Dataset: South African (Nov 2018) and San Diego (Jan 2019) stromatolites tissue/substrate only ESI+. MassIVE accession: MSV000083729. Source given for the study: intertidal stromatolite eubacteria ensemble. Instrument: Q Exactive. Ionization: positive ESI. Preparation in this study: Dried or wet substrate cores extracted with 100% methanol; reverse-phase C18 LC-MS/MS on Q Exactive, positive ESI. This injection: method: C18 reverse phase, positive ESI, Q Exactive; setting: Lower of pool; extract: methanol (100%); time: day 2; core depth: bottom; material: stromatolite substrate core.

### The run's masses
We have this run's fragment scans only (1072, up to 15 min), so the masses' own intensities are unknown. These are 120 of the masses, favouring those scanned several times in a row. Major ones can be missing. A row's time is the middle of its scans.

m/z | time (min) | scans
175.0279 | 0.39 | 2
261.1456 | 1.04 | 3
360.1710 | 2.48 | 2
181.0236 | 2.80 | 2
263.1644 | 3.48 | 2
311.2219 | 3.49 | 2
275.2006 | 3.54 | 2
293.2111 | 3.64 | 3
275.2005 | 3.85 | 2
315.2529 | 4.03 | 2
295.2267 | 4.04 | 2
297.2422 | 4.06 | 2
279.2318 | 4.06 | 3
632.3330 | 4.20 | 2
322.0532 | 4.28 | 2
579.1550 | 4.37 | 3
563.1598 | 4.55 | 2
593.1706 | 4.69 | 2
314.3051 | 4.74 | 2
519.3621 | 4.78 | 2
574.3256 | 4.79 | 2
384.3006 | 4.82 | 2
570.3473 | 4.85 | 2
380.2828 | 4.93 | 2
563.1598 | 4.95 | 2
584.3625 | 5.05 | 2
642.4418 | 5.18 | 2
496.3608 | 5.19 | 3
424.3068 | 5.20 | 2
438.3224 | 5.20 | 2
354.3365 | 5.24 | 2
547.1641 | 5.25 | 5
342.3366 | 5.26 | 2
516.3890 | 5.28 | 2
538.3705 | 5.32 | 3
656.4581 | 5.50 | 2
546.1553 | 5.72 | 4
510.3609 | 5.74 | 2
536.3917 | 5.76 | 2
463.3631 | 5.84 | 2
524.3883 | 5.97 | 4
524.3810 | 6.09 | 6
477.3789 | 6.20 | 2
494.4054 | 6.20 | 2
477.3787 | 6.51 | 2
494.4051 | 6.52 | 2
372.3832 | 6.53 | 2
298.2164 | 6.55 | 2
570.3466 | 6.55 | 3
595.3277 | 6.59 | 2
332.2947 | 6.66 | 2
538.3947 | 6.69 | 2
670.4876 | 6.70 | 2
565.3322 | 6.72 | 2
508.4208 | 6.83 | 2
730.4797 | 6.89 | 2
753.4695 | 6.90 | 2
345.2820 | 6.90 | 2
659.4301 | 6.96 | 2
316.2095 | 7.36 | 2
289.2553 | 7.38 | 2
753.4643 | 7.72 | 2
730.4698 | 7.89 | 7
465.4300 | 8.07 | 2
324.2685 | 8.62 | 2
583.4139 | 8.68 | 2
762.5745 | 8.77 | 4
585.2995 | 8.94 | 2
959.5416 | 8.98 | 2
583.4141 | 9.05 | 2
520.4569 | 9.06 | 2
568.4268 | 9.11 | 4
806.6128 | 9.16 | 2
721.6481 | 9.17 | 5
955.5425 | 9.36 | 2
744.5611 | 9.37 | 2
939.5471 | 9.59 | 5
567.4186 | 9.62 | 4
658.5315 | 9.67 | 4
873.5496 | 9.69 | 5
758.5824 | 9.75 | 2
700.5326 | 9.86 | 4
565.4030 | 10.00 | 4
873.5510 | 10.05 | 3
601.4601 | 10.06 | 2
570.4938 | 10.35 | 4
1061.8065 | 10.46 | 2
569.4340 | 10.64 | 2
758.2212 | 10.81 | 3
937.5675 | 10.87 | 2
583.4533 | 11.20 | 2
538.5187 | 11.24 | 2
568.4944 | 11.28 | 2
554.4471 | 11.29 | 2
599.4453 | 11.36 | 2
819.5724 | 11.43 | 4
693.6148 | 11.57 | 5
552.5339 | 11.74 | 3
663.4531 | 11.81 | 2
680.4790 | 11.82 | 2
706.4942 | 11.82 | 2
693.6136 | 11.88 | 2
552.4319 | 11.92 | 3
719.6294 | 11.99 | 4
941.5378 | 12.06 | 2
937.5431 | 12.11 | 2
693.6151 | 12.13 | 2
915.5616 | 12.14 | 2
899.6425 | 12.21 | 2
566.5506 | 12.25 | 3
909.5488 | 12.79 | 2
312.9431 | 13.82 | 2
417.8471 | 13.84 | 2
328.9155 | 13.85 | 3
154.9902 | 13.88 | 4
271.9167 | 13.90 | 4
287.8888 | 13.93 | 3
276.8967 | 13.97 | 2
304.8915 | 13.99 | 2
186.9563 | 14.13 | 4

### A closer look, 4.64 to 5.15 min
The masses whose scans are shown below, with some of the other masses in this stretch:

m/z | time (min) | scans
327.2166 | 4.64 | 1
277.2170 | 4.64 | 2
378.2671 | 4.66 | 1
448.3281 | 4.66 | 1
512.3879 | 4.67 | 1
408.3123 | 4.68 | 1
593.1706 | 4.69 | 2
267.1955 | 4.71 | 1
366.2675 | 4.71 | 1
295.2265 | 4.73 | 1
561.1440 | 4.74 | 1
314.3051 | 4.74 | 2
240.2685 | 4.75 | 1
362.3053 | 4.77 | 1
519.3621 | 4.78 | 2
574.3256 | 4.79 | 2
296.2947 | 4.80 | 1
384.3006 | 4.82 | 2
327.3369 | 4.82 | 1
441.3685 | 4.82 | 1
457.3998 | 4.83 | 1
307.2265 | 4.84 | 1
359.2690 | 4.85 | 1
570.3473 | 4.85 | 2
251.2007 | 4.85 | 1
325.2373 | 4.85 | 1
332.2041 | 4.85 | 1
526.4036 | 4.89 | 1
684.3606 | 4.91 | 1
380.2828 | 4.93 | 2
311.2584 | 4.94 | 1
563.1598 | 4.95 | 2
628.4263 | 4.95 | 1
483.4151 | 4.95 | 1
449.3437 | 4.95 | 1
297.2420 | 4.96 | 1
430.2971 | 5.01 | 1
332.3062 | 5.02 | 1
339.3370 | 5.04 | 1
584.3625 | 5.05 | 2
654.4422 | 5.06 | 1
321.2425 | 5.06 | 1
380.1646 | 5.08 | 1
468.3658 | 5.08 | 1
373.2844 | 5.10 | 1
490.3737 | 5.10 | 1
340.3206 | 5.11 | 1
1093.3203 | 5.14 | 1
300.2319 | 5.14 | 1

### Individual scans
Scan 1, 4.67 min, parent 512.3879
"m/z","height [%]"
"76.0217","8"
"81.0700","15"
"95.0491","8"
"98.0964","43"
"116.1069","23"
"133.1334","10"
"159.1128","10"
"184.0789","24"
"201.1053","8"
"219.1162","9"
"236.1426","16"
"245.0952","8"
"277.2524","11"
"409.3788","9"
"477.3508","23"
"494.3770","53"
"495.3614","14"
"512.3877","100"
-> Level 4: C28H53N3O3S | [M+H]+.
Annotated peaks:
  76.0217 C2H6NS+
  81.0700 C6H9+
  95.0491 C6H7O+
  98.0964 C6H12N+
  116.1069 C6H14NO+
  133.1334 C6H17N2O+
  159.1128 C7H15N2O2+
  184.0789 C9H14NOS+
  201.1053 C9H17N2OS+
  277.2524 C19H33O+
  409.3788 C25H49N2O2+ (loss of C3H5NOS)
  477.3508 C28H49N2O2S+ (loss of H2O + NH3)
  494.3770 C28H52N3O2S+ (loss of H2O)
  495.3614 C28H51N2O3S+ (loss of NH3)
  512.3877 C28H54N3O3S+ precursor

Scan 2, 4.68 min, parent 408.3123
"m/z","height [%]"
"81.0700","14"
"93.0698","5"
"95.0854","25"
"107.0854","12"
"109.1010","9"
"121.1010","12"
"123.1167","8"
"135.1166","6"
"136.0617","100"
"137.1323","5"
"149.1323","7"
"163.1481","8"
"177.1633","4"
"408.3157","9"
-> Likely formula C25H37N5 ([M+H]+, ion C25H38N5+). (p = 0.87).
Candidates for C25H37N5 [M+H]+, with the chance of each:
  C=C1CCC2C(C)(C)CCCC2(C)C1CCC(C)=CCn1cnc2ncnc(N)c21 (in silico) (0.07)
  CC(C)=CCCC(C)=CCCC(C)=CCCC(C)=CCn1cnc2ncnc(N)c21 (0.05)
  CC(=CCn1cnc2ncnc(N)c21)CCC1(C)C(C)CCC2(C)C(C)=CCCC21 (in silico) (0.04)
  CC(=CCn1cnc2ncnc(N)c21)CCC1(C)C2=CCCC(C)(C)C2CCC1C (in silico) (0.03)
  none of these (0.81)
Annotated peaks:
  81.0700 C6H9+
  93.0698 C7H9+
  95.0854 C7H11+
  107.0854 C8H11+
  109.1010 C8H13+
  121.1010 C9H13+
  123.1167 C9H15+
  135.1166 C10H15+
  136.0617 C5H6N5+
  137.1323 C10H17+
  149.1323 C11H17+
  163.1481 C12H19+
  177.1633 C13H21+
  408.3157 C25H38N5+ precursor

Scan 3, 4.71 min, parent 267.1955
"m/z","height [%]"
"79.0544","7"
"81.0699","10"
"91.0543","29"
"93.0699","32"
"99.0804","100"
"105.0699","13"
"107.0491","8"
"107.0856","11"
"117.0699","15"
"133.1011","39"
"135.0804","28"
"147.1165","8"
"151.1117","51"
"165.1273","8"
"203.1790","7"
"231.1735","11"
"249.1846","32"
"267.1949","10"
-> Composition C16H27O3+; not identified further. (p = 1.00).
Annotated peaks:
  79.0544 C6H7+ (loss of C10H20O3)
  81.0699 C6H9+ (loss of C10H18O3)
  91.0543 C7H7+ (loss of C9H20O3)
  93.0699 C7H9+ (loss of C9H18O3)
  99.0804 C6H11O+ (loss of C10H16O2)
  105.0699 C8H9+ (loss of C8H18O3)
  107.0491 C7H7O+ (loss of C9H20O2)
  107.0856 C8H11+ (loss of C8H16O3)
  117.0699 C9H9+
  133.1011 C10H13+ (loss of C6H14O3)
  135.0804 C9H11O+ (loss of C7H16O2)
  147.1165 C11H15+ (loss of C5H12O3)
  151.1117 C10H15O+ (loss of C6H12O2)
  165.1273 C11H17O+ (loss of C5H10O2)
  203.1790 C15H23+ (loss of CH2O2 + H2O)
  231.1735 C16H23O+ (loss of 2 H2O)
  249.1846 C16H25O2+ (loss of H2O)
  267.1949 C16H27O3+ precursor

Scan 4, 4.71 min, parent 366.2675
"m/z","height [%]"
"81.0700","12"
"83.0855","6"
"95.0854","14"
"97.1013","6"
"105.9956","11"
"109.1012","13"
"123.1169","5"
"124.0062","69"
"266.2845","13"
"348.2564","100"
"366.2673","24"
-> Likely formula C18H39NO4S ([M+H]+, ion C18H40NO4S+). (p = 0.98). Likely class: Organic sulfonic acids and derivatives.
Candidates for C18H39NO4S [M+H]+, with the chance of each:
  2-amino-3-hydroxy-octadecane-1-sulfonate, CCCCCCCCCCCCCCCC(O)C(N)CS(=O)(=O)O (0.49)
  none of these (0.51)
Annotated peaks:
  81.0700 C6H9+
  83.0855 C6H11+
  95.0854 C7H11+
  97.1013 C7H13+
  105.9956 C2H4NO2S+
  109.1012 C8H13+
  123.1169 C9H15+
  124.0062 C2H6NO3S+
  266.2845 C18H36N+
  348.2564 C18H38NO3S+ (loss of H2O)
  366.2673 C18H40NO4S+ precursor

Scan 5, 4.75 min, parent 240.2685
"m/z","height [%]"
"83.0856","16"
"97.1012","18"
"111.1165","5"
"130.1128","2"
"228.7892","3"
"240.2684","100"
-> Composition C16H34N+; not identified further. (p = 1.00).
Annotated peaks:
  83.0856 C6H11+ (loss of C10H23N)
  97.1012 C7H13+ (loss of C9H21N)
  111.1165 C8H15+ (loss of C8H19N)
  240.2684 C16H34N+ precursor

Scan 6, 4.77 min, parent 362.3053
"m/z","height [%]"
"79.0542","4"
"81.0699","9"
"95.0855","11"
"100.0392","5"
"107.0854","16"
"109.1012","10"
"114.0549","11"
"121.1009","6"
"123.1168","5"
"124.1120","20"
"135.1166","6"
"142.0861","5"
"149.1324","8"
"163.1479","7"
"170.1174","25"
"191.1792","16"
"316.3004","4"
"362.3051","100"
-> Composition C23H40NO2+; not identified further. (p = 0.99).
Annotated peaks:
  79.0542 C6H7+
  81.0699 C6H9+
  95.0855 C7H11+
  100.0392 C4H6NO2+
  107.0854 C8H11+
  109.1012 C8H13+
  114.0549 C5H8NO2+
  121.1009 C9H13+
  123.1168 C9H15+
  124.1120 C8H14N+
  135.1166 C10H15+
  142.0861 C7H12NO2+
  149.1324 C11H17+
  163.1479 C12H19+ (loss of C11H21NO2)
  170.1174 C9H16NO2+ (loss of C14H24)
  191.1792 C14H23+ (loss of C9H17NO2)
  316.3004 C22H38N+ (loss of CH2O2)
  362.3051 C23H40NO2+ precursor

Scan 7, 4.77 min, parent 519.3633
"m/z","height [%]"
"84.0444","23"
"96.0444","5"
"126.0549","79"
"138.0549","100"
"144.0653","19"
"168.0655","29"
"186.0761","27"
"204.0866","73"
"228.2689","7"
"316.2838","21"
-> Losses from the precursor: C8H13NO5 to 316.2838. By mass alone: 168.0655 C8H10NO3+, 144.0653 C6H10NO3+, 138.0549 C7H8NO2+, 126.0549 C6H8NO2+, 84.0444 C4H6NO+. Often a marker: 84.0444 (glutamate or glutamine fragment); isomers are possible.

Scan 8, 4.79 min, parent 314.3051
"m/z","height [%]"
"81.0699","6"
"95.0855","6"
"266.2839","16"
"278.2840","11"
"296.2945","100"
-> Likely formula C19H39NO2 ([M+H]+, ion C19H40NO2+). (p = 0.97).
Annotated peaks:
  81.0699 C6H9+
  95.0855 C7H11+
  266.2839 C18H36N+ (loss of CH4O2)
  278.2840 C19H36N+ (loss of 2 H2O)
  296.2945 C19H38NO+ (loss of H2O)

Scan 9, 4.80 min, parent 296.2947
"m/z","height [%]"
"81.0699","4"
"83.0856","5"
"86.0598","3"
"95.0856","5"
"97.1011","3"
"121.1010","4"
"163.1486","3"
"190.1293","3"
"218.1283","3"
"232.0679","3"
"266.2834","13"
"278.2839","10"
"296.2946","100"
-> Appears at about the same time as scan 8, and together they fit one molecule, C19H39NO2, as [M+H]+ there and [M+H-H2O]+ here. That would make the ion C19H38NO+.
Annotated peaks:
  81.0699 C6H9+
  83.0856 C6H11+
  86.0598 C4H8NO+
  95.0856 C7H11+
  97.1011 C7H13+ (loss of C12H25NO)
  121.1010 C9H13+
  266.2834 C18H36N+ (loss of CH2O)
  278.2839 C19H36N+ (loss of H2O)
  296.2946 C19H38NO+ precursor

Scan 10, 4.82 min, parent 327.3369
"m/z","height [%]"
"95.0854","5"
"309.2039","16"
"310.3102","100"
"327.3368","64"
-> Likely formula C20H42N2O ([M+H]+, ion C20H43N2O+). (p = 0.95). Likely class: Fatty Acyls.
Annotated peaks:
  95.0854 C7H11+
  310.3102 C20H40NO+ (loss of NH3)
  327.3368 C20H43N2O+ precursor

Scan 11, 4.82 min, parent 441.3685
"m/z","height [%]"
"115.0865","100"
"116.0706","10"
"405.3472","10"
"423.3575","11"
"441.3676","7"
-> Likely formula C25H48N2O4 ([M+H]+, ion C25H49N2O4+). (p = 0.94). Likely class: Carboxylic acids and derivatives.
Annotated peaks:
  115.0865 C5H11N2O+
  116.0706 C5H10NO2+
  405.3472 C25H45N2O2+ (loss of 2 H2O)
  423.3575 C25H47N2O3+ (loss of H2O)
  441.3676 C25H49N2O4+ precursor

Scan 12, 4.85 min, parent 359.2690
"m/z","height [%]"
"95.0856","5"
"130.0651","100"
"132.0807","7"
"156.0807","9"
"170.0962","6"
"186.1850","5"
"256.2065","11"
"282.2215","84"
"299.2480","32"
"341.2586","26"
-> Likely formula C22H34N2O2 ([M+H]+, ion C22H35N2O2+). (p = 0.99). Likely class: Indoles and derivatives.
Candidates for C22H34N2O2 [M+H]+, with the chance of each:
  CCCCCCCCCC(O)C(Cc1c[nH]c2ccccc12)NC(C)=O (in silico) (0.20)
  none of these (0.80)
Annotated peaks:
  95.0856 C7H11+
  130.0651 C9H8N+
  132.0807 C9H10N+
  156.0807 C11H10N+
  170.0962 C12H12N+ (loss of C10H23NO2)
  186.1850 C11H24NO+ (loss of C11H11NO)
  256.2065 C18H26N+ (loss of C4H9NO2)
  282.2215 C20H28N+ (loss of C2H7NO2)
  299.2480 C20H31N2+ (loss of C2H4O2)
  341.2586 C22H33N2O+ (loss of H2O)

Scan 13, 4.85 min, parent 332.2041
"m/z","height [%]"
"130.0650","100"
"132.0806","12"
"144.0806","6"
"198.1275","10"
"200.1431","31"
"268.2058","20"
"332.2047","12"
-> Tentative composition C20H30NOS+. (p = 0.64).
Annotated peaks:
  130.0650 C9H8N+
  132.0806 C9H10N+
  144.0806 C10H10N+ (loss of C10H20OS)
  198.1275 C14H16N+ (loss of C6H14OS)
  200.1431 C14H18N+ (loss of C6H12OS)
  268.2058 C19H26N+ (loss of CH4OS)
  332.2047 C20H30NOS+ precursor

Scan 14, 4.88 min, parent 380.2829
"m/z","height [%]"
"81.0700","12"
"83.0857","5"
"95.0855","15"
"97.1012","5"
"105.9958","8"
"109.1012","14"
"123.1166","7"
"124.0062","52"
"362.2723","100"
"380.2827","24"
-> Likely formula C19H41NO4S ([M+H]+, ion C19H42NO4S+). (p = 0.98). Likely class: Organic sulfonic acids and derivatives.
Candidates for C19H41NO4S [M+H]+, with the chance of each:
  CCCCCCCCCCCCCCCCC(O)C(N)CS(=O)(=O)O (in silico) (0.09)
  CCCCCCCCCCCCCCCC(O)CC(N)CS(=O)(=O)O (in silico) (0.03)
  none of these (0.88)
Annotated peaks:
  81.0700 C6H9+
  83.0857 C6H11+
  95.0855 C7H11+
  97.1012 C7H13+
  105.9958 C2H4NO2S+
  109.1012 C8H13+
  123.1166 C9H15+
  124.0062 C2H6NO3S+
  362.2723 C19H40NO3S+ (loss of H2O)
  380.2827 C19H42NO4S+ precursor

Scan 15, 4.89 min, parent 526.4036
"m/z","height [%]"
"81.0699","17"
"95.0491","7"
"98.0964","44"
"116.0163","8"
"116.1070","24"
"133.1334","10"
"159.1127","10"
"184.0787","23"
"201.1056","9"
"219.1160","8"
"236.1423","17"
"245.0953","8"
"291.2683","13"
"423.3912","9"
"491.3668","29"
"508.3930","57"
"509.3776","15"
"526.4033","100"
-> C29H56N3O3S+ fits the precursor's mass; [M+H]+ of C29H55N3O3S. Structure not assigned.
Annotated peaks:
  81.0699 C6H9+
  95.0491 C6H7O+
  98.0964 C6H12N+
  116.0163 C4H6NOS+
  116.1070 C6H14NO+
  133.1334 C6H17N2O+
  159.1127 C7H15N2O2+
  184.0787 C9H14NOS+
  201.1056 C9H17N2OS+
  291.2683 C20H35O+
  491.3668 C29H51N2O2S+ (loss of H2O + NH3)
  508.3930 C29H54N3O2S+ (loss of H2O)
  509.3776 C29H53N2O3S+ (loss of NH3)
  526.4033 C29H56N3O3S+ precursor

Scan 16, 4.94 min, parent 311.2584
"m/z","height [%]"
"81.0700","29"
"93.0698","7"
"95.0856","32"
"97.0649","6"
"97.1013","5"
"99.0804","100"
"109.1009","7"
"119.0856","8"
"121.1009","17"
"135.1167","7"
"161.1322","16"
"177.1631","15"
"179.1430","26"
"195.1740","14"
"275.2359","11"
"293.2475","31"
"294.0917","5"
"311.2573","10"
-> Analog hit: FA 18:2;O | [M+H]+ | delta +14.0157 | +CH2. So [M+H]+ of C19H34O3. The link is tentative.
Annotated peaks:
  95.0856 C7H11+
  97.1013 C7H13+
  99.0804 C6H11O+
  109.1009 C8H13+
  119.0856 C9H11+
  121.1009 C9H13+ (loss of C10H22O3)
  135.1167 C10H15+ (loss of C9H20O3)
  161.1322 C12H17+
  177.1631 C13H21+ (loss of C6H14O3)
  179.1430 C12H19O+ (loss of C7H16O2)
  195.1740 C13H23O+ (loss of C6H12O2)
  275.2359 C19H31O+ (loss of 2 H2O)
  293.2475 C19H33O2+ (loss of H2O)
  311.2573 C19H35O3+ precursor

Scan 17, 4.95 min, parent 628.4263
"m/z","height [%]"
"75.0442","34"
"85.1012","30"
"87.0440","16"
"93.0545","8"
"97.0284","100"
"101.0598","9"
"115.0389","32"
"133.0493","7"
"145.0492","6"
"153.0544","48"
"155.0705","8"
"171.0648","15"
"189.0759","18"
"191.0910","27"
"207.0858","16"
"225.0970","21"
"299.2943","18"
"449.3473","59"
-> Likely formula C30H58O12 ([M+NH4]+, ion C30H62NO12+). (p = 0.99).
Annotated peaks:
  75.0442 C3H7O2+
  85.1012 C6H13+
  87.0440 C4H7O2+
  93.0545 C3H9O3+
  97.0284 C5H5O2+
  101.0598 C5H9O2+
  115.0389 C5H7O3+
  133.0493 C5H9O4+
  145.0492 C6H9O4+
  153.0544 C8H9O3+
  155.0705 C8H11O3+
  171.0648 C8H11O4+
  189.0759 C8H13O5+
  191.0910 C8H15O5+
  207.0858 C8H15O6+
  225.0970 C8H17O7+
  299.2943 C19H39O2+
  449.3473 C24H49O7+ (loss of C6H13NO5)

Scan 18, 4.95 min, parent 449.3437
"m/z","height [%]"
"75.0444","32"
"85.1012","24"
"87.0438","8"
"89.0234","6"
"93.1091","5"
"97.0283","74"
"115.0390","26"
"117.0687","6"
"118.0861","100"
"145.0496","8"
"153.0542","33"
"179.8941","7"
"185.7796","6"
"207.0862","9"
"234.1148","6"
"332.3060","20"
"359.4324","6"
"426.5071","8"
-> By mass alone: 145.0496 C6H9O4+, 118.0861 C5H12NO2+, 115.0390 C5H7O3+, 97.0283 C5H5O2+, 89.0234 C3H5O3+, 87.0438 C4H7O2+, 85.1012 C6H13+, 75.0444 C3H7O2+.

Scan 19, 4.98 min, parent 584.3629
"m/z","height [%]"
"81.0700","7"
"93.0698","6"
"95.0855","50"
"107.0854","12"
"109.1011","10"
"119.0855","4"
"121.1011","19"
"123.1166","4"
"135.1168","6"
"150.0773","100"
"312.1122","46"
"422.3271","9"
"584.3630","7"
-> By mass alone: 150.0773 C6H8N5+, 135.1168 C10H15+, 121.1011 C9H13+, 109.1011 C8H13+, 107.0854 C8H11+, 95.0855 C7H11+, 93.0698 C7H9+, 81.0700 C6H9+.

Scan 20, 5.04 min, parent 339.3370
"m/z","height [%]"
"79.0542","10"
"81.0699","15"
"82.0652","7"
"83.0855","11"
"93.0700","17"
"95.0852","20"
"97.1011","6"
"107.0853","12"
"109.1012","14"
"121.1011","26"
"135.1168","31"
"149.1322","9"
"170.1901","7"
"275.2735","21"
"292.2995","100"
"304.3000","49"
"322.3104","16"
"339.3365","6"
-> Likely formula C21H42N2O ([M+H]+, ion C21H43N2O+). (p = 0.94).
Annotated peaks:
  79.0542 C6H7+
  81.0699 C6H9+
  82.0652 C5H8N+
  83.0855 C6H11+
  93.0700 C7H9+
  95.0852 C7H11+
  97.1011 C7H13+
  107.0853 C8H11+
  109.1012 C8H13+
  121.1011 C9H13+
  135.1168 C10H15+
  149.1322 C11H17+
  170.1901 C11H24N+ (loss of C10H19NO)
  275.2735 C20H35+
  292.2995 C20H38N+ (loss of CH5NO)
  304.3000 C21H38N+ (loss of H2O + NH3)
  322.3104 C21H40NO+ (loss of NH3)
  339.3365 C21H43N2O+ precursor

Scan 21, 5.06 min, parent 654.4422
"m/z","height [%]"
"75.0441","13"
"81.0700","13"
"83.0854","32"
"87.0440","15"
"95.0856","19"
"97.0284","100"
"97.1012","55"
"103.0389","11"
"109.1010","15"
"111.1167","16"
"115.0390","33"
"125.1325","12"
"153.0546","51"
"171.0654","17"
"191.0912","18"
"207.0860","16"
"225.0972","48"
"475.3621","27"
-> Likely formula C32H60O12 ([M+NH4]+, ion C32H64NO12+). (p = 0.75).
Candidates for C32H60O12 [M+NH4]+, with the chance of each:
  CCCCCCCCCCCCCCCCCCCC(=O)OCC1OC(OC2C(CO)OC(O)C(O)C2O)C(O)C(O)C1O (0.15)
  Physordinose b, CCCCCCCCCCCC(=O)OC1C(OC2(CO)OC(CO)C(O)C2OCC(C)C)OC(CO)C(O)C1OCC(C)C (0.10)
  CCCCCCCCCCCCCCCCCCCC(=O)OCC1(OC2OC(CO)C(O)C(O)C2O)OC(CO)C(O)C1O (0.06)
  CCCCCCCCCCCCCCCCCCCC(=O)OCC1OC(O)C(O)C(O)C1OC1OC(CO)C(O)C(O)C1O (0.05)
  CCCCCCCCCCCCCCCCCCCC(=O)OC1C(O)C(O)C(O)C(O)C1OC1OC(CO)C(O)C(O)C1O (0.05)
  none of these (0.59)
Annotated peaks:
  75.0441 C3H7O2+
  81.0700 C6H9+
  83.0854 C6H11+
  87.0440 C4H7O2+
  95.0856 C7H11+
  97.0284 C5H5O2+
  97.1012 C7H13+
  103.0389 C4H7O3+
  109.1010 C8H13+
  111.1167 C8H15+
  115.0390 C5H7O3+
  125.1325 C9H17+
  153.0546 C8H9O3+
  171.0654 C8H11O4+
  191.0912 C8H15O5+
  207.0860 C8H15O6+
  225.0972 C8H17O7+
  475.3621 C26H51O7+ (loss of C6H13NO5)

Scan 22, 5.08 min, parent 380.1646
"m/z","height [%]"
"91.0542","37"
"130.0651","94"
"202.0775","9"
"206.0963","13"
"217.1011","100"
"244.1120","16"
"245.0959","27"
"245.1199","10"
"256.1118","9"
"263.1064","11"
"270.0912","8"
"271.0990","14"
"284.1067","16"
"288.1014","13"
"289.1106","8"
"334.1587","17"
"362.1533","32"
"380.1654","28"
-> Composition C26H22NO2+; not identified further. (p = 0.98).
Annotated peaks:
  91.0542 C7H7+
  130.0651 C9H8N+
  206.0963 C15H12N+ (loss of C11H10O2)
  217.1011 C17H13+ (loss of C9H9NO2)
  244.1120 C18H14N+ (loss of C8H8O2)
  245.0959 C18H13O+ (loss of C8H9NO)
  256.1118 C19H14N+ (loss of C7H8O2)
  263.1064 C18H15O2+ (loss of C8H7N)
  270.0912 C19H12NO+ (loss of C7H10O)
  271.0990 C19H13NO+•
  284.1067 C20H14NO+ (loss of C6H8O)
  288.1014 C19H14NO2+ (loss of C7H8)
  334.1587 C25H20N+ (loss of CH2O2)
  362.1533 C26H20NO+ (loss of H2O)
  380.1654 C26H22NO2+ precursor

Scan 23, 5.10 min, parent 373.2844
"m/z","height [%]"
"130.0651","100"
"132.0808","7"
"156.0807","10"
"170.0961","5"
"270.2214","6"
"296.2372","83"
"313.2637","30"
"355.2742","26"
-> Likely formula C23H36N2O2 ([M+H]+, ion C23H37N2O2+). (p = 0.97). Likely class: Indoles and derivatives.
Candidates for C23H36N2O2 [M+H]+, with the chance of each:
  CCCCCCCCCCC(O)C(Cc1c[nH]c2ccccc12)NC(C)=O (in silico) (0.20)
  none of these (0.80)
Annotated peaks:
  130.0651 C9H8N+
  132.0808 C9H10N+
  156.0807 C11H10N+
  170.0961 C12H12N+
  270.2214 C19H28N+ (loss of C4H9NO2)
  296.2372 C21H30N+ (loss of C2H7NO2)
  313.2637 C21H33N2+ (loss of C2H4O2)
  355.2742 C23H35N2O+ (loss of H2O)

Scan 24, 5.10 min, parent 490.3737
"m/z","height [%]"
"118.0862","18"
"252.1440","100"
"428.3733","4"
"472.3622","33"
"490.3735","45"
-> Tentative composition C26H52NO7+. (p = 0.90).
Annotated peaks:
  118.0862 C5H12NO2+
  252.1440 C10H22NO6+
  428.3733 C25H50NO4+ (loss of CH2O3)
  472.3622 C26H50NO6+ (loss of H2O)
  490.3735 C26H52NO7+ precursor

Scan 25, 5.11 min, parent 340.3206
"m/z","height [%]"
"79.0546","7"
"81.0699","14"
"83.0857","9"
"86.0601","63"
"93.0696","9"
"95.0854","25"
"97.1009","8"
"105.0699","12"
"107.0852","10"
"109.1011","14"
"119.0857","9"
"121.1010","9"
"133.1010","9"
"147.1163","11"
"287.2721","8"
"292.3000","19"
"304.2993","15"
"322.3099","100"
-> Likely formula C21H41NO2 ([M+H]+, ion C21H42NO2+). (p = 0.89).
Annotated peaks:
  79.0546 C6H7+
  81.0699 C6H9+
  83.0857 C6H11+
  86.0601 C4H8NO+
  93.0696 C7H9+
  95.0854 C7H11+
  97.1009 C7H13+
  105.0699 C8H9+
  107.0852 C8H11+
  109.1011 C8H13+
  119.0857 C9H11+
  121.1010 C9H13+
  133.1010 C10H13+
  147.1163 C11H15+
  287.2721 C21H35+ (loss of 2 H2O + NH3)
  292.3000 C20H38N+ (loss of CH4O2)
  304.2993 C21H38N+ (loss of 2 H2O)
  322.3099 C21H40NO+ (loss of H2O)

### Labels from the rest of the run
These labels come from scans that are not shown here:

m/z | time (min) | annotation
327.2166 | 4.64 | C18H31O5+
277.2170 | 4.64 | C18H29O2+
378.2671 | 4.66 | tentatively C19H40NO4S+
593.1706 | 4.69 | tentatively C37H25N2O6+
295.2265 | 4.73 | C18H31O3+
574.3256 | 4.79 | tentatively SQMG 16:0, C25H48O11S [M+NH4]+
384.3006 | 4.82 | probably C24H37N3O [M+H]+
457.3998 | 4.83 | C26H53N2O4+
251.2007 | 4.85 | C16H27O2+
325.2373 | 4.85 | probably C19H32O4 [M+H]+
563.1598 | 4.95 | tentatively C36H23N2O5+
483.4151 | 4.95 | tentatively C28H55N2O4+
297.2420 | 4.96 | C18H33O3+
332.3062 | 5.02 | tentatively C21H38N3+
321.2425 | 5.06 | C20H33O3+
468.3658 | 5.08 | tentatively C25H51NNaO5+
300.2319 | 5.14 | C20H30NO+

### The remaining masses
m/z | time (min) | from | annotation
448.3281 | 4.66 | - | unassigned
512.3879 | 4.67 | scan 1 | probably C28H53N3O3S [M+H]+
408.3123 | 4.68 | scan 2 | probably C25H37N5 [M+H]+
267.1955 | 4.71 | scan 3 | C16H27O3+
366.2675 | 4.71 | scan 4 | probably C18H39NO4S [M+H]+
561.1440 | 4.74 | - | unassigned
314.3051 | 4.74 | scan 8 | probably C19H39NO2 [M+H]+
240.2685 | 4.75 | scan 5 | C16H34N+
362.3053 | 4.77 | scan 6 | C23H40NO2+
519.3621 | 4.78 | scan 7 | unassigned
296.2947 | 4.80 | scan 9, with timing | probably [M+H-H2O]+ of the molecule that gives 314.3051 (C19H39NO2)
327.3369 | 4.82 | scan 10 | probably C20H42N2O [M+H]+
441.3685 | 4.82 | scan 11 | probably C25H48N2O4 [M+H]+
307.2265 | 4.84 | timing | probably [M+H-H2O]+ of the molecule that gives 325.2373 (C19H32O4)
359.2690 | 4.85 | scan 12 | probably C22H34N2O2 [M+H]+
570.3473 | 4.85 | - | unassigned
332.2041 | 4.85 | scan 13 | tentatively C20H30NOS+
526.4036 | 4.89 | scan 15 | probably C29H55N3O3S [M+H]+
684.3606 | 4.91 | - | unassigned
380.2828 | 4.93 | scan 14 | probably C19H41NO4S [M+H]+
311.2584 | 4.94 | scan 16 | probably C19H34O3 [M+H]+
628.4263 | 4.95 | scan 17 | probably C30H58O12 [M+NH4]+
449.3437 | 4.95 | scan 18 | unassigned
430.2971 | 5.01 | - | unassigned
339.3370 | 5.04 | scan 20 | probably C21H42N2O [M+H]+
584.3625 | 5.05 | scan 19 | unassigned
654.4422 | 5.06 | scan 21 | probably C32H60O12 [M+NH4]+
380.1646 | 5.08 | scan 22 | C26H22NO2+
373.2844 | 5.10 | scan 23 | probably C23H36N2O2 [M+H]+
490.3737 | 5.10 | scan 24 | tentatively C26H52NO7+
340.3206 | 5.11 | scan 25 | probably C21H41NO2 [M+H]+
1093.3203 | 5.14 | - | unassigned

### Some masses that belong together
- At 4.74 min, 2 masses probably come from one molecule, C19H39NO2: 314.3051 [M+H]+ and 296.2947 [M+H-H2O]+.
- At 4.85 min, 2 masses probably come from one molecule, C19H32O4: 325.2373 [M+H]+ and 307.2265 [M+H-H2O]+.